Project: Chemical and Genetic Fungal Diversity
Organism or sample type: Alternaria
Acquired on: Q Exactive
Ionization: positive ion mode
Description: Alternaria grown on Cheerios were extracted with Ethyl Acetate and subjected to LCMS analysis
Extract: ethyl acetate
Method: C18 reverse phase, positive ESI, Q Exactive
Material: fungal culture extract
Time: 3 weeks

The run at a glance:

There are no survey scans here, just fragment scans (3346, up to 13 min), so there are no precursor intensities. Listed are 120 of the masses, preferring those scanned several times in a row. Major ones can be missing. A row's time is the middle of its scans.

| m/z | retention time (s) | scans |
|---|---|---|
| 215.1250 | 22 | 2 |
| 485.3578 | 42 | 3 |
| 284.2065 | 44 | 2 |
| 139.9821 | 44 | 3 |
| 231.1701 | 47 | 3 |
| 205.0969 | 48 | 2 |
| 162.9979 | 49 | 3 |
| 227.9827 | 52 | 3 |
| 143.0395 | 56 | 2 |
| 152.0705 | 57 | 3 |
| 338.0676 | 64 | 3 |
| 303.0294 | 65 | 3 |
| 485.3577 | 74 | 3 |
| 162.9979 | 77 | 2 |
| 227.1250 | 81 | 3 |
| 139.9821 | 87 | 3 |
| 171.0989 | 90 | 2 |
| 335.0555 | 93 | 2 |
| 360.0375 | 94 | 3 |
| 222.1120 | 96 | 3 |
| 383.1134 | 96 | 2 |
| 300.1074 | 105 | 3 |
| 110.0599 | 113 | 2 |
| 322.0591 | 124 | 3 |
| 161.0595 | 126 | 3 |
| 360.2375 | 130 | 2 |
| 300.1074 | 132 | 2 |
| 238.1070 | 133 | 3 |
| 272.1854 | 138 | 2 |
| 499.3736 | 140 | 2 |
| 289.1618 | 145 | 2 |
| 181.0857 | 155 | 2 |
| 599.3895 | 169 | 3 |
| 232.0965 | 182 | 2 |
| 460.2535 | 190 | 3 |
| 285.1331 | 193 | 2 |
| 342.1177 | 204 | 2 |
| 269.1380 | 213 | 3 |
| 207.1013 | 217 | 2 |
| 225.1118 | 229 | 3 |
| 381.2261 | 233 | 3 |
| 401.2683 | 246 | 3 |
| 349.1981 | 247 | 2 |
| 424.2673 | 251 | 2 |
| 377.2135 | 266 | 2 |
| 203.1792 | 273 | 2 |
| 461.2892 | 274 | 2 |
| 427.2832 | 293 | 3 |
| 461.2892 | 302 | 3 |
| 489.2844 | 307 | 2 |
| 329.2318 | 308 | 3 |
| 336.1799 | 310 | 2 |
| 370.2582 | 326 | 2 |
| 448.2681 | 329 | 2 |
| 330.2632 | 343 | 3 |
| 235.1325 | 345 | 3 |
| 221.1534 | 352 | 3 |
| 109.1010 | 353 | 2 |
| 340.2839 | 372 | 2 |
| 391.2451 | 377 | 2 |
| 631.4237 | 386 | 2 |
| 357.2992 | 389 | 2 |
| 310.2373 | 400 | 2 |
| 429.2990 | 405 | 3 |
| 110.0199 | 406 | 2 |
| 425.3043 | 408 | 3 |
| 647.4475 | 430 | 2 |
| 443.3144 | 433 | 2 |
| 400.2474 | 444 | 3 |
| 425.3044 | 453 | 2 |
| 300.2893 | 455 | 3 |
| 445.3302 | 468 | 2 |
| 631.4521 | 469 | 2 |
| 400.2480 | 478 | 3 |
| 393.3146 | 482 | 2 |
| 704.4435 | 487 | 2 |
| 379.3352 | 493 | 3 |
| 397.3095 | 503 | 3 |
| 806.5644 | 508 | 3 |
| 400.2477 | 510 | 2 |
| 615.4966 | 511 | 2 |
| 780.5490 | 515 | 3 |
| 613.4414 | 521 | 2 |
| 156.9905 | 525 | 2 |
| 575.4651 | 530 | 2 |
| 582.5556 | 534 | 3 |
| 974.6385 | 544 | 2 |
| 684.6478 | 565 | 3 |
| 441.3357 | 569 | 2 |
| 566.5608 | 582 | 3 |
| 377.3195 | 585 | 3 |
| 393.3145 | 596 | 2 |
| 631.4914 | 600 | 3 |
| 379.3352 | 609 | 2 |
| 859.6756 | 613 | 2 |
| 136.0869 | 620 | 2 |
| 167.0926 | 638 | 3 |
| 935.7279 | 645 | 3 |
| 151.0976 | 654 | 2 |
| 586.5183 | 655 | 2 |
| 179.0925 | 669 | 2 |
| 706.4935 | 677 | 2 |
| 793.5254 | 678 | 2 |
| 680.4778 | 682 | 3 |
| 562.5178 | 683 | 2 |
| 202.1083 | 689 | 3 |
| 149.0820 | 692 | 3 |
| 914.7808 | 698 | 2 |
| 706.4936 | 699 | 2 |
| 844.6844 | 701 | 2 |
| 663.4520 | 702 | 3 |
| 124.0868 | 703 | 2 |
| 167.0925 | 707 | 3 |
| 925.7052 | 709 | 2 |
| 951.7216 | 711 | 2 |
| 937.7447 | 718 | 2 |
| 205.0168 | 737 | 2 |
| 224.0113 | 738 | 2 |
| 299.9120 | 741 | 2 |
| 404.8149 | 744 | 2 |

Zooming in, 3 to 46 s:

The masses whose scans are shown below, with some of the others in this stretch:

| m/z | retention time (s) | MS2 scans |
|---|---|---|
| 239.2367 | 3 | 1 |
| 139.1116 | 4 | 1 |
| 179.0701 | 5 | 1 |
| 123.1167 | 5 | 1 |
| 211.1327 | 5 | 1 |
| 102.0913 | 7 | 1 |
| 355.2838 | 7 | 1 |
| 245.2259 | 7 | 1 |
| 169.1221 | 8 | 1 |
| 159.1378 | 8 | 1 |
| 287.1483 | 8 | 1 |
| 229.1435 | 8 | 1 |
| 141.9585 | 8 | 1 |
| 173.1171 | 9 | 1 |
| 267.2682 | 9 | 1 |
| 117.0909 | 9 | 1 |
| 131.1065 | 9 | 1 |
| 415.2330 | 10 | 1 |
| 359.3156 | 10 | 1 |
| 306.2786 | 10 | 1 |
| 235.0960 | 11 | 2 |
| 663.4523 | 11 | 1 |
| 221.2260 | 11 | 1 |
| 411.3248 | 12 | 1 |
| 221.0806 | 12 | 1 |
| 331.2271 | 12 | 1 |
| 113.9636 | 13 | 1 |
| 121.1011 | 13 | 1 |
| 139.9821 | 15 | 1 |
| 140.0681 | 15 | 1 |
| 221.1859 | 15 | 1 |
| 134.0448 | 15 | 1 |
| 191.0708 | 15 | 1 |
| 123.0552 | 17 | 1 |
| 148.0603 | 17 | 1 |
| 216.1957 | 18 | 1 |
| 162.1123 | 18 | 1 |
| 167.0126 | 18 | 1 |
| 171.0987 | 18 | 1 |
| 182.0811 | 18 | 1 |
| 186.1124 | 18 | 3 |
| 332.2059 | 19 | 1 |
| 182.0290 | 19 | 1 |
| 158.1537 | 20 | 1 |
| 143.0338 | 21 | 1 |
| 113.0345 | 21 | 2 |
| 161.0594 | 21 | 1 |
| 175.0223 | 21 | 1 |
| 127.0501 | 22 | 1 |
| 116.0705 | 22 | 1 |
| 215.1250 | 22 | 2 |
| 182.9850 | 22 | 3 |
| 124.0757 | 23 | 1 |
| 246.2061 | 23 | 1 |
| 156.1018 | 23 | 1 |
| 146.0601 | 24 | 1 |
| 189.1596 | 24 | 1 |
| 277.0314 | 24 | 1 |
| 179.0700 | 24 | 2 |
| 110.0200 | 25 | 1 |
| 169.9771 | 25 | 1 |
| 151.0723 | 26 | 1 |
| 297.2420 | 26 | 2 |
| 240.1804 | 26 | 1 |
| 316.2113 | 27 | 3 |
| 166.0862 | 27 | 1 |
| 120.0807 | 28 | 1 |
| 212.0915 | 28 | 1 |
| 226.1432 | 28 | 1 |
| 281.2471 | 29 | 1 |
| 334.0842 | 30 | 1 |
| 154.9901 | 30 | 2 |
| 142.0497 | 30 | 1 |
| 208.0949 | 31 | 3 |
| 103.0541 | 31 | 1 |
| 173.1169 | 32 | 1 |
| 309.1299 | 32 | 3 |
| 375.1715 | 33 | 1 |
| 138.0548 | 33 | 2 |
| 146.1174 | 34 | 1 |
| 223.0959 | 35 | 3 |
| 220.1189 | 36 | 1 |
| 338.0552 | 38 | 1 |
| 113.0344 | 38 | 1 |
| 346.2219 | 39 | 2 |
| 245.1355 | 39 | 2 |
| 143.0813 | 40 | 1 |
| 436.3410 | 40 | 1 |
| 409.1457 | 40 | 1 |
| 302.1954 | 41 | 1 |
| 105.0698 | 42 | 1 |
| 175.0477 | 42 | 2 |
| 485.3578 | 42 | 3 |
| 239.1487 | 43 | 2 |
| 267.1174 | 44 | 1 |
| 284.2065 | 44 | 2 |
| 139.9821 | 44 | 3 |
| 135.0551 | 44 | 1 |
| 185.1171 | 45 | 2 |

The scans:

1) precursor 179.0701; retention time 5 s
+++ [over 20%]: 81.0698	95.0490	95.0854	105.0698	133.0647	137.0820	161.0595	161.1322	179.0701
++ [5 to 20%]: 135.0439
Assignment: Likely formula C10H10O3 ([M+H]+, ion C10H11O3+). Estimated probability 0.87.
Annotated peaks: m/z 179.0701 precursor; m/z 161.0595 C10H9O2+ (H2O lost); m/z 135.0439 C8H7O2+ (C2H4O lost); m/z 133.0647 C9H9O+ (CH2O2 lost); m/z 105.0698 C8H9+ (C2H2O3 lost); m/z 95.0854 C7H11+ (C3O3 lost); m/z 95.0490 C6H7O+ (C4H4O2 lost); m/z 81.0698 C6H9+ (C4H2O3 lost)

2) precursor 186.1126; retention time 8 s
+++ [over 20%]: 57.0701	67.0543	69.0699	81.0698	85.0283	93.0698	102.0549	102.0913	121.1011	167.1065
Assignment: Best ion formula, uncertain: C9H16NO3+. A better scan would help confirm this. Estimated probability 0.79.
Annotated peaks: m/z 102.0913 C5H12NO+ (C4H4O2 lost); m/z 102.0549 C4H8NO2+ (C5H8O lost); m/z 93.0698 C7H9+ (C2H7NO3 lost); m/z 85.0283 C4H5O2+; m/z 81.0698 C6H9+; m/z 69.0699 C5H9+; m/z 67.0543 C5H7+; m/z 57.0701 C4H9+

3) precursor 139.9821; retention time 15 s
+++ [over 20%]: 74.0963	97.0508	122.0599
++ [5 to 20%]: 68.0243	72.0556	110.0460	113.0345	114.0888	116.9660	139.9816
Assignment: Reads as inorganic or metal-containing ion. A better scan would help confirm this. Estimated probability 0.78.

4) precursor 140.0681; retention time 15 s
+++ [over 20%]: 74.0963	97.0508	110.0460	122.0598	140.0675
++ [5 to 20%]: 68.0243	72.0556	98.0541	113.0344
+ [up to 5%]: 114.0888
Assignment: The ion is C5H11NNaO2+. This ion alone may not settle the call.

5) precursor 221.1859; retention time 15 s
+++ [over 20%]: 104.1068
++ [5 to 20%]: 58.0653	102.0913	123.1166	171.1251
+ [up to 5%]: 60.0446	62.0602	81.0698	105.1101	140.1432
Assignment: Tentative formulas, best first: C10H25N2O3+, score 0.48. By mass alone: 104.1068 C5H14NO+, 102.0913 C5H12NO+, 58.0653 C3H8N+. Commonly read as 104.1068 (choline), though other structures fit.

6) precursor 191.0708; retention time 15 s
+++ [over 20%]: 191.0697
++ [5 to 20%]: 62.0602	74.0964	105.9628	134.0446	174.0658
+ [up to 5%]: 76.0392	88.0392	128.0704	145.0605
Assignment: By mass alone: 128.0704 C6H10NO2+, 74.0964 C4H12N+, 62.0602 C2H8NO+.

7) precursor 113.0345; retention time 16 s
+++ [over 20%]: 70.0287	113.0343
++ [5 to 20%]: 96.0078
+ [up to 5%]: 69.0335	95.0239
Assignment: Likely Uracil, O=c1cc[nH]c(=O)[nH]1 (C4H4N2O2, [M+H]+). Estimated probability 0.80.
Annotated peaks: m/z 113.0343 precursor; m/z 96.0078 C4H2NO2+ (NH3 lost); m/z 95.0239 C4H3N2O+ (H2O lost); m/z 70.0287 C3H4NO+ (HNCO lost)
Candidates for C4H4N2O2 [M+H]+, with the chance of each: Uracil, O=c1cc[nH]c(=O)[nH]1 80%; something else 20%

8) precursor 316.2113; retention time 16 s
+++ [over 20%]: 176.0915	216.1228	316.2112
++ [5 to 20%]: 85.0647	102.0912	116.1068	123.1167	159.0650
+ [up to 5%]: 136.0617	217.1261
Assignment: Tentatively COC(=O)CCC(=O)OCCN1C(C)(C)CC(O)CC1(C)C (C16H29NO5, [M+H]+). Estimated probability 0.64.
Annotated peaks: m/z 316.2112 precursor; m/z 216.1228 C10H18NO4+; m/z 176.0915 C7H14NO4+; m/z 159.0650 C7H11O4+; m/z 123.1167 C9H15+; m/z 116.1068 C6H14NO+; m/z 102.0912 C5H12NO+; m/z 85.0647 C5H9O+
Candidates for C16H29NO5 [M+H]+, with the chance of each: COC(=O)CCC(=O)OCCN1C(C)(C)CC(O)CC1(C)C 64%; C=C(CC(=O)OC)OOCCN1C(C)(C)CC(O)CC1(C)C 6%; COC(=O)CCC(=O)OCCN1C(C)(C)CCC(O)C1(C)C 3%; something else 27%

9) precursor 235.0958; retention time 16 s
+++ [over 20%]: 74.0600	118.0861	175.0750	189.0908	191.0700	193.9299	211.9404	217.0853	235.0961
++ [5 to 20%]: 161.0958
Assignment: Likely formula C13H14O4 ([M+H]+, ion C13H15O4+). Estimated probability 0.83.
Annotated peaks: m/z 235.0961 precursor; m/z 217.0853 C13H13O3+ (H2O lost); m/z 191.0700 C11H11O3+ (C2H4O lost); m/z 189.0908 C12H13O2+ (CH2O2 lost); m/z 175.0750 C11H11O2+ (C2H4O2 lost); m/z 161.0958 C11H13O+ (C2H2O3 lost)

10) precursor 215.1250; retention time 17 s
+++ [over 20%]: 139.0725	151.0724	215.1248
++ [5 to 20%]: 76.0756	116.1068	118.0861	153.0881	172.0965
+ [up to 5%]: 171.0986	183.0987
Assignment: Tentatively 2-N,4-N-bis(methoxymethyl)-1,3,5-triazine-2,4,6-triamine, COCNc1nc(N)nc(NCOC)n1 (C7H14N6O2, [M+H]+). Estimated probability 0.67.
Annotated peaks: m/z 215.1248 precursor; m/z 183.0987 C6H11N6O+ (CH4O lost); m/z 76.0756 C3H10NO+
Candidates for C7H14N6O2 [M+H]+, with the chance of each: 2-N,4-N-bis(methoxymethyl)-1,3,5-triazine-2,4,6-triamine, COCNc1nc(N)nc(NCOC)n1 67%; 2-N,2-N-bis(methoxymethyl)-1,3,5-triazine-2,4,6-triamine, COCN(COC)c1nc(N)nc(N)n1 10%; something else 23%

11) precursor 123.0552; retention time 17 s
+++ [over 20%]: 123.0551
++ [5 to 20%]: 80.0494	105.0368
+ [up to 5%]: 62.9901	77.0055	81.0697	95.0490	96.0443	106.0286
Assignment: C6H6N2O, seen as [M+H]+; assigned to Nicotinamide, NC(=O)c1cccnc1. Estimated probability 0.96.
Annotated peaks: m/z 123.0551 precursor; m/z 106.0286 C6H4NO+ (NH3 lost); m/z 96.0443 C5H6NO+ (HCN lost); m/z 80.0494 C5H6N+ (HNCO lost)
Candidates for C6H6N2O [M+H]+, with the chance of each: Nicotinamide, NC(=O)c1cccnc1 96%; something else 4%

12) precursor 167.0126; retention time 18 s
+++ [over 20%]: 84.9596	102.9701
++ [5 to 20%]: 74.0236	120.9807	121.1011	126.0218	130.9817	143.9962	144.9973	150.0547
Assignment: Reads as inorganic or metal-containing ion. A better scan would help confirm this. Estimated probability 0.78.

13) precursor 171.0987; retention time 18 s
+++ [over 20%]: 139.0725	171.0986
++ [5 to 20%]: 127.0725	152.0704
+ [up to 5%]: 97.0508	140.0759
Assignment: Likely 2-N-(methoxymethyl)-1,3,5-triazine-2,4,6-triamine, COCNc1nc(N)nc(N)n1 (C5H10N6O, [M+H]+). Estimated probability 0.73. Class: Triazines.
Candidates for C5H10N6O [M+H]+, with the chance of each: 2-N-(methoxymethyl)-1,3,5-triazine-2,4,6-triamine, COCNc1nc(N)nc(N)n1 73%; something else 27%

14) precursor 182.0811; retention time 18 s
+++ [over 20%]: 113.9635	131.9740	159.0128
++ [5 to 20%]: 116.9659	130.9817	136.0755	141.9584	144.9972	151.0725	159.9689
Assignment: The ion is C9H12NO3+. Much of the strong signal is not assigned to this ion.

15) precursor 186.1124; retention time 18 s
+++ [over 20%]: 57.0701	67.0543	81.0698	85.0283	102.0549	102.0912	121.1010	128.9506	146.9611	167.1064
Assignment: Likely formula C9H15NO3 ([M+H]+, ion C9H16NO3+). Estimated probability 0.80.
Annotated peaks: m/z 102.0912 C5H12NO+ (C4H4O2 lost); m/z 102.0549 C4H8NO2+ (C5H8O lost); m/z 85.0283 C4H5O2+; m/z 81.0698 C6H9+; m/z 67.0543 C5H7+; m/z 57.0701 C4H9+
Candidates for C9H15NO3 [M+H]+, with the chance of each: CC(=O)CC(=O)NC(=O)CC(C)C (in silico) 7%; 2-methyl-N-(3-oxobutanoyl)butanamide, CCC(C)C(=O)NC(=O)CC(C)=O 6%; N-(3-oxobutanoyl)pentanamide, CCCCC(=O)NC(=O)CC(C)=O 4%; something else 83%

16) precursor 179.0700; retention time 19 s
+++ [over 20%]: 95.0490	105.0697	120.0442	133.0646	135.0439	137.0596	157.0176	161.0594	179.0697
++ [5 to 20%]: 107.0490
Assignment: Likely formula C10H10O3 ([M+H]+, ion C10H11O3+). Estimated probability 0.86.
Annotated peaks: m/z 179.0697 precursor; m/z 161.0594 C10H9O2+ (H2O lost); m/z 137.0596 C8H9O2+ (C2H2O lost); m/z 135.0439 C8H7O2+ (C2H4O lost); m/z 133.0646 C9H9O+ (CH2O2 lost); m/z 107.0490 C7H7O+ (C3H4O2 lost); m/z 105.0697 C8H9+ (C2H2O3 lost); m/z 95.0490 C6H7O+ (C4H4O2 lost)

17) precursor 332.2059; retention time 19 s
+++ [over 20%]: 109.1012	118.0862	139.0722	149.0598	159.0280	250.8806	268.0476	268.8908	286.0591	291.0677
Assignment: Best ion formula, uncertain: C16H30NO6+. A better scan would help confirm this. Much of the strong signal is not assigned to this ion.

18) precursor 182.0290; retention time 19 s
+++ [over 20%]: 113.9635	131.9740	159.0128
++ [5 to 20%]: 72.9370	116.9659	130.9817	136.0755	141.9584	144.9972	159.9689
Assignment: No confident match or formula.

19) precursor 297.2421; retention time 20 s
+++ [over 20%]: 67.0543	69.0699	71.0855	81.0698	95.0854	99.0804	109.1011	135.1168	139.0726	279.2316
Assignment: The ion is C18H33O3+. Estimated probability 1.00.
Annotated peaks: m/z 279.2316 C18H31O2+ (H2O lost); m/z 135.1168 C10H15+; m/z 109.1011 C8H13+; m/z 99.0804 C6H11O+; m/z 95.0854 C7H11+; m/z 81.0698 C6H9+; m/z 71.0855 C5H11+; m/z 69.0699 C5H9+; m/z 67.0543 C5H7+

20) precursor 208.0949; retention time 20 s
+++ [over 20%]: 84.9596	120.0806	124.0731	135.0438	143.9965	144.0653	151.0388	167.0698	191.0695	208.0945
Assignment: Best ion formula, uncertain: C9H15NNaO3+. This spectrum alone may not be enough to confirm it. Estimated probability 0.77.
Annotated peaks: m/z 208.0945 precursor; m/z 167.0698 C9H11O3+; m/z 144.0653 C6H10NO3+ (C3H5Na lost); m/z 135.0438 C8H7O2+; m/z 124.0731 C5H11NNaO+ (C4H4O2 lost); m/z 120.0806 C8H10N+

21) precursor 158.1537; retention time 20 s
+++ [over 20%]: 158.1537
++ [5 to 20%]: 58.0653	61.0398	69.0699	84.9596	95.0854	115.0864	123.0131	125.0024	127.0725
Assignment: The ion is C9H20NO+.

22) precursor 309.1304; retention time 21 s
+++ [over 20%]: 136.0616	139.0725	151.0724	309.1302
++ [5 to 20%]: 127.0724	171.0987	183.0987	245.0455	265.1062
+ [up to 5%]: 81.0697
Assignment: Likely formula C12H16N6O4 ([M+H]+, ion C12H17N6O4+). A better scan would help confirm this. Estimated probability 0.71.
Annotated peaks: m/z 309.1302 precursor; m/z 183.0987 C6H11N6O+; m/z 136.0616 C5H6N5+; m/z 81.0697 C6H9+
Candidates for C12H16N6O4 [M+H]+, with the chance of each: NECA, CCNC(=O)C1OC(n2cnc3c(N)ncnc32)C(O)C1O 22%; something else 78%

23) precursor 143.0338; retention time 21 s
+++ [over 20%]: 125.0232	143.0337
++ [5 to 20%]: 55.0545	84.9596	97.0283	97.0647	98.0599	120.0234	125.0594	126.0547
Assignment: Likely formula C6H6O4 ([M+H]+, ion C6H7O4+). Estimated probability 0.96.
Annotated peaks: m/z 143.0337 precursor; m/z 125.0232 C6H5O3+ (H2O lost); m/z 97.0283 C5H5O2+ (CH2O2 lost); m/z 55.0545 C4H7+ (C2O4 lost)
Candidates for C6H6O4 [M+H]+, with the chance of each: O=c1ccoc(CO)c1O 7%; 5-Hydroxymaltol, Cc1occ(O)c(=O)c1O 4%; 5-hydroxy-3-(hydroxymethyl)pyran-2-one, O=c1occ(O)cc1CO 4%; 3-hydroxy-5-(hydroxymethyl)pyran-4-one, O=c1c(O)cocc1CO 3%; something else 82%

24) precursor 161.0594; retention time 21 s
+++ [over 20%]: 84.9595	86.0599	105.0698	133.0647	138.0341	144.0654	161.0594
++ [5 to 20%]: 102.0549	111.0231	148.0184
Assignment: The ion is C10H9O2+. Possibly formed in the source.

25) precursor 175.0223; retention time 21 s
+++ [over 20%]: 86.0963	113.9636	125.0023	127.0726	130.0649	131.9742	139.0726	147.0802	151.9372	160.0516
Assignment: Best ion formula, uncertain: C5H4N4NaO2+. This ion alone may not settle the call. Much of the strong signal is not assigned to this ion.

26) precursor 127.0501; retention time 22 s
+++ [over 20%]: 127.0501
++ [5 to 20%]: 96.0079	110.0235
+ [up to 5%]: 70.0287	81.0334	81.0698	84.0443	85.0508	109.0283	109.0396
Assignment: Likely formula C5H6N2O2 ([M+H]+, ion C5H7N2O2+). Estimated probability 0.99.
Annotated peaks: m/z 127.0501 precursor; m/z 110.0235 C5H4NO2+ (NH3 lost); m/z 109.0396 C5H5N2O+ (H2O lost); m/z 96.0079 C4H2NO2+ (CH5N lost); m/z 84.0443 C4H6NO+ (HNCO lost); m/z 70.0287 C3H4NO+ (C2H3NO lost)

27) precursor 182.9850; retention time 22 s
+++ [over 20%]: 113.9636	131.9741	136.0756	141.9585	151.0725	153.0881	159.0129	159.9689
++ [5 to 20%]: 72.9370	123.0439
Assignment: Reads as iron adduct ion (FeC5H7N2O2+). Estimated probability 0.93.

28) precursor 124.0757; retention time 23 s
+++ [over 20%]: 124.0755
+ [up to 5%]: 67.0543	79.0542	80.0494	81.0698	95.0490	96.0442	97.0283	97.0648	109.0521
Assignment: Likely formula C7H9NO ([M+H]+, ion C7H10NO+). Estimated probability 0.94.
Annotated peaks: m/z 124.0755 precursor; m/z 109.0521 C6H7NO+•; m/z 97.0648 C6H9O+ (HCN lost); m/z 96.0442 C5H6NO+ (C2H4 lost); m/z 95.0490 C6H7O+ (CH3N lost); m/z 81.0698 C6H9+ (HNCO lost); m/z 80.0494 C5H6N+ (C2H4O lost); m/z 79.0542 C6H7+ (CH3NO lost); m/z 67.0543 C5H7+ (C2H3NO lost)

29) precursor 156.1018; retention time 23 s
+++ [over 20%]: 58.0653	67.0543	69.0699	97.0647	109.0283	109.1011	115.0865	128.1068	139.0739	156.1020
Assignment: The ion is C8H14NO2+. Estimated probability 1.00.
Annotated peaks: m/z 156.1020 precursor; m/z 128.1068 C7H14NO+ (CO lost); m/z 97.0647 C6H9O+ (C2H5NO lost); m/z 69.0699 C5H9+ (C3H5NO2 lost); m/z 67.0543 C5H7+ (C3H7NO2 lost); m/z 58.0653 C3H8N+ (C5H6O2 lost)
Candidates for C8H13NO2 [M+H]+, with the chance of each: Bemegride, CCC1(C)CC(=O)NC(=O)C1 23%; something else 77%

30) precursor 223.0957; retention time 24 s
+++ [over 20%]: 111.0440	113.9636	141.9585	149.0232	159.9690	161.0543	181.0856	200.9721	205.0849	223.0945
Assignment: Precursor loses H2O to 205.0849, C2H2O to 181.0856. By mass alone: 111.0440 C6H7O2+.

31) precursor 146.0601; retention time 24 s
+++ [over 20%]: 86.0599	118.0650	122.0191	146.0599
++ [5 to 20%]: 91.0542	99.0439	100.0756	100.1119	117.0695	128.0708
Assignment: Best ion formula, uncertain: C9H8NO+.

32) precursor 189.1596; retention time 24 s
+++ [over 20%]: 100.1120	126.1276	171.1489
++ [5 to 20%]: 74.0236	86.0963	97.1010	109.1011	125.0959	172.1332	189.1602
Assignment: The ion is C9H21N2O2+. Estimated probability 1.00.
Annotated peaks: m/z 189.1602 precursor; m/z 172.1332 C9H18NO2+ (NH3 lost); m/z 171.1489 C9H19N2O+ (H2O lost); m/z 126.1276 C8H16N+ (CH5NO2 lost); m/z 125.0959 C8H13O+; m/z 109.1011 C8H13+; m/z 100.1120 C6H14N+ (C3H7NO2 lost); m/z 97.1010 C7H13+ (C2H8N2O2 lost); m/z 86.0963 C5H12N+; m/z 74.0236 C2H4NO2+

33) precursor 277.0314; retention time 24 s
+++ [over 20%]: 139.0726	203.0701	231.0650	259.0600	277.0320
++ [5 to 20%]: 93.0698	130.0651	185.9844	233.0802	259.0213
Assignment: Precursor loses H2O to 259.0213. By mass alone: 93.0698 C7H9+.

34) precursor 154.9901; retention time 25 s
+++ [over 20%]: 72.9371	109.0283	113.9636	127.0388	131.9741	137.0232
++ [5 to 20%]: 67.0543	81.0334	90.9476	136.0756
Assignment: Reads as iron adduct ion (FeC4H7N2O+). Estimated probability 0.93.

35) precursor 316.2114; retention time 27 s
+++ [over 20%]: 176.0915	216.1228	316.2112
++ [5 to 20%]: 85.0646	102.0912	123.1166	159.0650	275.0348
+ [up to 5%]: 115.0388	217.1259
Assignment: Tentatively COC(=O)CCC(=O)OCCN1C(C)(C)CC(O)CC1(C)C (C16H29NO5, [M+H]+). Estimated probability 0.65.
Annotated peaks: m/z 316.2112 precursor; m/z 216.1228 C10H18NO4+; m/z 176.0915 C7H14NO4+; m/z 159.0650 C7H11O4+; m/z 123.1166 C9H15+; m/z 115.0388 C5H7O3+; m/z 102.0912 C5H12NO+; m/z 85.0646 C5H9O+
Candidates for C16H29NO5 [M+H]+, with the chance of each: COC(=O)CCC(=O)OCCN1C(C)(C)CC(O)CC1(C)C 65%; C=C(CC(=O)OC)OOCCN1C(C)(C)CC(O)CC1(C)C 6%; COC(=O)CCC(=O)OCCN1C(C)(C)CCC(O)C1(C)C 3%; something else 26%

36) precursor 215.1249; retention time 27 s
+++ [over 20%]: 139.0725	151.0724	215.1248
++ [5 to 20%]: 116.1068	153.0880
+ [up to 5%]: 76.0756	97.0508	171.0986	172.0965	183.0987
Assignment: Tentatively 2-N,4-N-bis(methoxymethyl)-1,3,5-triazine-2,4,6-triamine, COCNc1nc(N)nc(NCOC)n1 (C7H14N6O2, [M+H]+). Estimated probability 0.67. Class: Triazines.
Annotated peaks: m/z 215.1248 precursor; m/z 183.0987 C6H11N6O+ (CH4O lost); m/z 76.0756 C3H10NO+
Candidates for C7H14N6O2 [M+H]+, with the chance of each: 2-N,4-N-bis(methoxymethyl)-1,3,5-triazine-2,4,6-triamine, COCNc1nc(N)nc(NCOC)n1 67%; 2-N,2-N-bis(methoxymethyl)-1,3,5-triazine-2,4,6-triamine, COCN(COC)c1nc(N)nc(N)n1 10%; something else 23%

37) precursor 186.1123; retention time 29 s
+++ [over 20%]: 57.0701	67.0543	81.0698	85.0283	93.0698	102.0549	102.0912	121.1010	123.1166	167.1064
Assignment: Likely formula C9H15NO3 ([M+H]+, ion C9H16NO3+). Estimated probability 0.82.
Annotated peaks: m/z 102.0912 C5H12NO+ (C4H4O2 lost); m/z 102.0549 C4H8NO2+ (C5H8O lost); m/z 93.0698 C7H9+ (C2H7NO3 lost); m/z 85.0283 C4H5O2+; m/z 81.0698 C6H9+; m/z 67.0543 C5H7+; m/z 57.0701 C4H9+
Candidates for C9H15NO3 [M+H]+, with the chance of each: CC(=O)CC(=O)NC(=O)CC(C)C (in silico) 7%; 2-methyl-N-(3-oxobutanoyl)butanamide, CCC(C)C(=O)NC(=O)CC(C)=O 6%; N-(3-oxobutanoyl)pentanamide, CCCCC(=O)NC(=O)CC(C)=O 4%; something else 83%

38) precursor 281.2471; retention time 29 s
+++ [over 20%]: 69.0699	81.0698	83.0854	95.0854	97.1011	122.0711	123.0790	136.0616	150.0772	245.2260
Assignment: Precursor loses 2 H2O to 245.2260. By mass alone: 97.1011 C7H13+, 95.0854 C7H11+, 83.0854 C6H11+, 81.0698 C6H9+, 69.0699 C5H9+.

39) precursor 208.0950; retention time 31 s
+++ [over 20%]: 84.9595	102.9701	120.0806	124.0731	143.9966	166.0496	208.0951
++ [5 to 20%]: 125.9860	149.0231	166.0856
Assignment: Precursor loses C2H2O to 166.0856. By mass alone: 120.0806 C8H10N+. Commonly read as 120.0806 (phenylalanine immonium), though other structures fit.

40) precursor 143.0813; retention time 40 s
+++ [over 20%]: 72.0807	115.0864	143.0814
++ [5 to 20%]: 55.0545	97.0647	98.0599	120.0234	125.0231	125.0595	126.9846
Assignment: Likely formula C6H10N2O2 ([M+H]+, ion C6H11N2O2+). Estimated probability 0.98.
Annotated peaks: m/z 143.0814 precursor; m/z 115.0864 C5H11N2O+ (CO lost); m/z 98.0599 C5H8NO+ (CH3NO lost); m/z 72.0807 C4H10N+ (C2HNO2 lost); m/z 55.0545 C4H7+ (C2H4N2O2 lost)
Candidates for C6H10N2O2 [M+H]+, with the chance of each: AC1LGXVR, CC(C)C1NC(=O)NC1=O 24%; something else 76%

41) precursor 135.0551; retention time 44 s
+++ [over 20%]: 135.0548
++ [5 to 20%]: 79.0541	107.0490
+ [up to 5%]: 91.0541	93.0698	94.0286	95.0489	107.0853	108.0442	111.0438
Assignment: The ion is C7H7N2O+. Estimated probability 1.00.
Annotated peaks: m/z 135.0548 precursor; m/z 108.0442 C6H6NO+ (HCN lost); m/z 95.0489 C6H7O+ (CN2 lost); m/z 94.0286 C5H4NO+ (C2H3N lost); m/z 79.0541 C6H7+ (CN2O lost)

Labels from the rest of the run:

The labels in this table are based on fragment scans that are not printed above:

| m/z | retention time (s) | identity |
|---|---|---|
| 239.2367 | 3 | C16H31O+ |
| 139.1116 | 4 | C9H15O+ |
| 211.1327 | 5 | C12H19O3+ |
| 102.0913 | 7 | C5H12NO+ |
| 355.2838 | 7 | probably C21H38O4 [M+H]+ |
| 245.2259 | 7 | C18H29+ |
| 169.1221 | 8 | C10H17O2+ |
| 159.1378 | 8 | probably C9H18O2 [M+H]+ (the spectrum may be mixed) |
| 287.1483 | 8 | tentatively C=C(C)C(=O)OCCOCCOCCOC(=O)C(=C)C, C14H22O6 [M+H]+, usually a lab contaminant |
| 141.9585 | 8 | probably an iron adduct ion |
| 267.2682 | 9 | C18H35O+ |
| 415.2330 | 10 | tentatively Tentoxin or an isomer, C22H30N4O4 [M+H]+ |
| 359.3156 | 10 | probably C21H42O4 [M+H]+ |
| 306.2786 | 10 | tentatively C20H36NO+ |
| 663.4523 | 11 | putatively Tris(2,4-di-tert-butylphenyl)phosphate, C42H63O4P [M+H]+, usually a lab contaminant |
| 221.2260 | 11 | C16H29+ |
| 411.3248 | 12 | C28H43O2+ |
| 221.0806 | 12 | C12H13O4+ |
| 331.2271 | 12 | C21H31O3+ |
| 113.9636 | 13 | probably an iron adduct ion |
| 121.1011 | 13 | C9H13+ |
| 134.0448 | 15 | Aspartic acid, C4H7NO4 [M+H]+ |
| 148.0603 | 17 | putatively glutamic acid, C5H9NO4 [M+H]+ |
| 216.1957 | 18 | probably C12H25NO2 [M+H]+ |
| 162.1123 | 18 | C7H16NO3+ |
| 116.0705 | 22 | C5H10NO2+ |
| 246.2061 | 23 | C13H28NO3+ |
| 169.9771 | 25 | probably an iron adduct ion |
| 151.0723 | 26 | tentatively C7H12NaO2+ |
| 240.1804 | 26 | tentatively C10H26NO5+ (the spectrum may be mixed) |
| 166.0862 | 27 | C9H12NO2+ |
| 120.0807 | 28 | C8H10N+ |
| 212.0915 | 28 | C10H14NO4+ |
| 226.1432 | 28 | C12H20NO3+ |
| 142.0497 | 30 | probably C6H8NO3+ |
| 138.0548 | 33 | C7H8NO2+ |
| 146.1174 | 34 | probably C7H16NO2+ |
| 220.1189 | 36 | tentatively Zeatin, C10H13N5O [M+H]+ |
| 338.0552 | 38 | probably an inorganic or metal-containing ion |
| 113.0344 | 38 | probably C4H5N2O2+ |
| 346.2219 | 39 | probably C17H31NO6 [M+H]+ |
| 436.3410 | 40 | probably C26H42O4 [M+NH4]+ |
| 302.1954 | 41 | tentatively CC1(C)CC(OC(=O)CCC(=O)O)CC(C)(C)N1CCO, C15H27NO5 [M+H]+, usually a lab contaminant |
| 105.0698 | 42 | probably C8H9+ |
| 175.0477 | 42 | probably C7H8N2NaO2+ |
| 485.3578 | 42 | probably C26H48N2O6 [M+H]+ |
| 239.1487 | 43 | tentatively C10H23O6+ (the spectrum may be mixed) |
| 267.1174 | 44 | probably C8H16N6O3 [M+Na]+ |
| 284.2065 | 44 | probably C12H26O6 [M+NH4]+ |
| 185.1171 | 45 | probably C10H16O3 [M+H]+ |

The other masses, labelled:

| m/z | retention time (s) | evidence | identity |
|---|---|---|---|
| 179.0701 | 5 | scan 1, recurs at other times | probably C10H10O3 [M+H]+ (perhaps background, or a peak's tail) |
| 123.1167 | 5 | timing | probably [M+H-2H2O]+ of the molecule that gives 159.1378 (C9H18O2) |
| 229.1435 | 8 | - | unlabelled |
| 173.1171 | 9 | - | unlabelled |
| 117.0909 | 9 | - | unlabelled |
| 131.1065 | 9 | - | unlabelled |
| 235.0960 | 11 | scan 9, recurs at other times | probably C13H14O4 [M+H]+ (perhaps background, or a peak's tail) |
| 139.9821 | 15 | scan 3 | probably an inorganic or metal-containing ion |
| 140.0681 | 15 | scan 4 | probably C5H11NNaO2+ |
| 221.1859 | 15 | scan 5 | unlabelled |
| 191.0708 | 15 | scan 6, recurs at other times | unlabelled (perhaps background, or a peak's tail) |
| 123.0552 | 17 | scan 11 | Nicotinamide, C6H6N2O [M+H]+ |
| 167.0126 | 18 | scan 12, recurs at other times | probably an inorganic or metal-containing ion (perhaps background, or a peak's tail) |
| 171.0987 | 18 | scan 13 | likely 2-N-(methoxymethyl)-1,3,5-triazine-2,4,6-triamine, C5H10N6O [M+H]+ |
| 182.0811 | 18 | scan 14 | probably C9H12NO3+ (the spectrum may be mixed) |
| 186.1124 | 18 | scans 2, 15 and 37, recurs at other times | probably C9H15NO3 [M+H]+ (perhaps background, or a peak's tail) |
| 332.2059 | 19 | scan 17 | tentatively C16H30NO6+ (the spectrum may be mixed) |
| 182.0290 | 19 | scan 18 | unlabelled |
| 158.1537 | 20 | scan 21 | probably C9H20NO+ |
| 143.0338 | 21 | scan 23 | probably C6H6O4 [M+H]+ |
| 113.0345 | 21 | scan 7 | likely Uracil, C4H4N2O2 [M+H]+ |
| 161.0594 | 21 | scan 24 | probably C10H9O2+ |
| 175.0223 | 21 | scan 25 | tentatively C5H4N4NaO2+ (the spectrum may be mixed) |
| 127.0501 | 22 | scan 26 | probably C5H6N2O2 [M+H]+ |
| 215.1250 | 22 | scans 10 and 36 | tentatively 2-N,4-N-bis(methoxymethyl)-1,3,5-triazine-2,4,6-triamine, C7H14N6O2 [M+H]+, usually a lab contaminant |
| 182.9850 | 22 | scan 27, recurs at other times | probably an iron adduct ion (perhaps background, or a peak's tail) |
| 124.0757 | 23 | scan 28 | probably C7H9NO [M+H]+ |
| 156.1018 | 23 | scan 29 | C8H14NO2+ |
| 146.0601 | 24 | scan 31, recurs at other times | tentatively C9H8NO+ (perhaps background, or a peak's tail) |
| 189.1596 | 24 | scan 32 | C9H21N2O2+ |
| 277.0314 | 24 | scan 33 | unlabelled |
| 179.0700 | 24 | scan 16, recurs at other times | probably C10H10O3 [M+H]+ (perhaps background, or a peak's tail) |
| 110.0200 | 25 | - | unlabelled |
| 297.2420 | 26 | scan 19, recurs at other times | C18H33O3+ (perhaps background, or a peak's tail) |
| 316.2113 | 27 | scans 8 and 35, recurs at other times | tentatively COC(=O)CCC(=O)OCCN1C(C)(C)CC(O)CC1(C)C, C16H29NO5 [M+H]+, usually a lab contaminant (perhaps background, or a peak's tail) |
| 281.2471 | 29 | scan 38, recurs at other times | unlabelled (perhaps background, or a peak's tail) |
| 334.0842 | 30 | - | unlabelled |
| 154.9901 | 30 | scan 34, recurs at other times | probably an iron adduct ion (perhaps background, or a peak's tail) |
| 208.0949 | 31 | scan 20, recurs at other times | tentatively C9H15NNaO3+ (perhaps background, or a peak's tail) |
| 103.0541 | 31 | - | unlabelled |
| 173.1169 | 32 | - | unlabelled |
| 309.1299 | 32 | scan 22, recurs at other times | probably C12H16N6O4 [M+H]+ (perhaps background, or a peak's tail) |
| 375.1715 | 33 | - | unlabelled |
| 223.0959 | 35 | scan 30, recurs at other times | unlabelled (perhaps background, or a peak's tail) |
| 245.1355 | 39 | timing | probably [M+H]+ of the molecule that gives 267.1174 (C8H16N6O3) |
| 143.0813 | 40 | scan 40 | probably C6H10N2O2 [M+H]+ |
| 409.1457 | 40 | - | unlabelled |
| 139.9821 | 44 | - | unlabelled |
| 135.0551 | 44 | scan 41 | C7H7N2O+ |

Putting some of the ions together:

- At 8 s, 2 masses probably come from one molecule, C9H18O2: 159.1378 [M+H]+ and 123.1167 [M+H-2H2O]+.
- At 44 s, 2 masses probably come from one molecule, C8H16N6O3: 267.1174 [M+Na]+ and 245.1355 [M+H]+.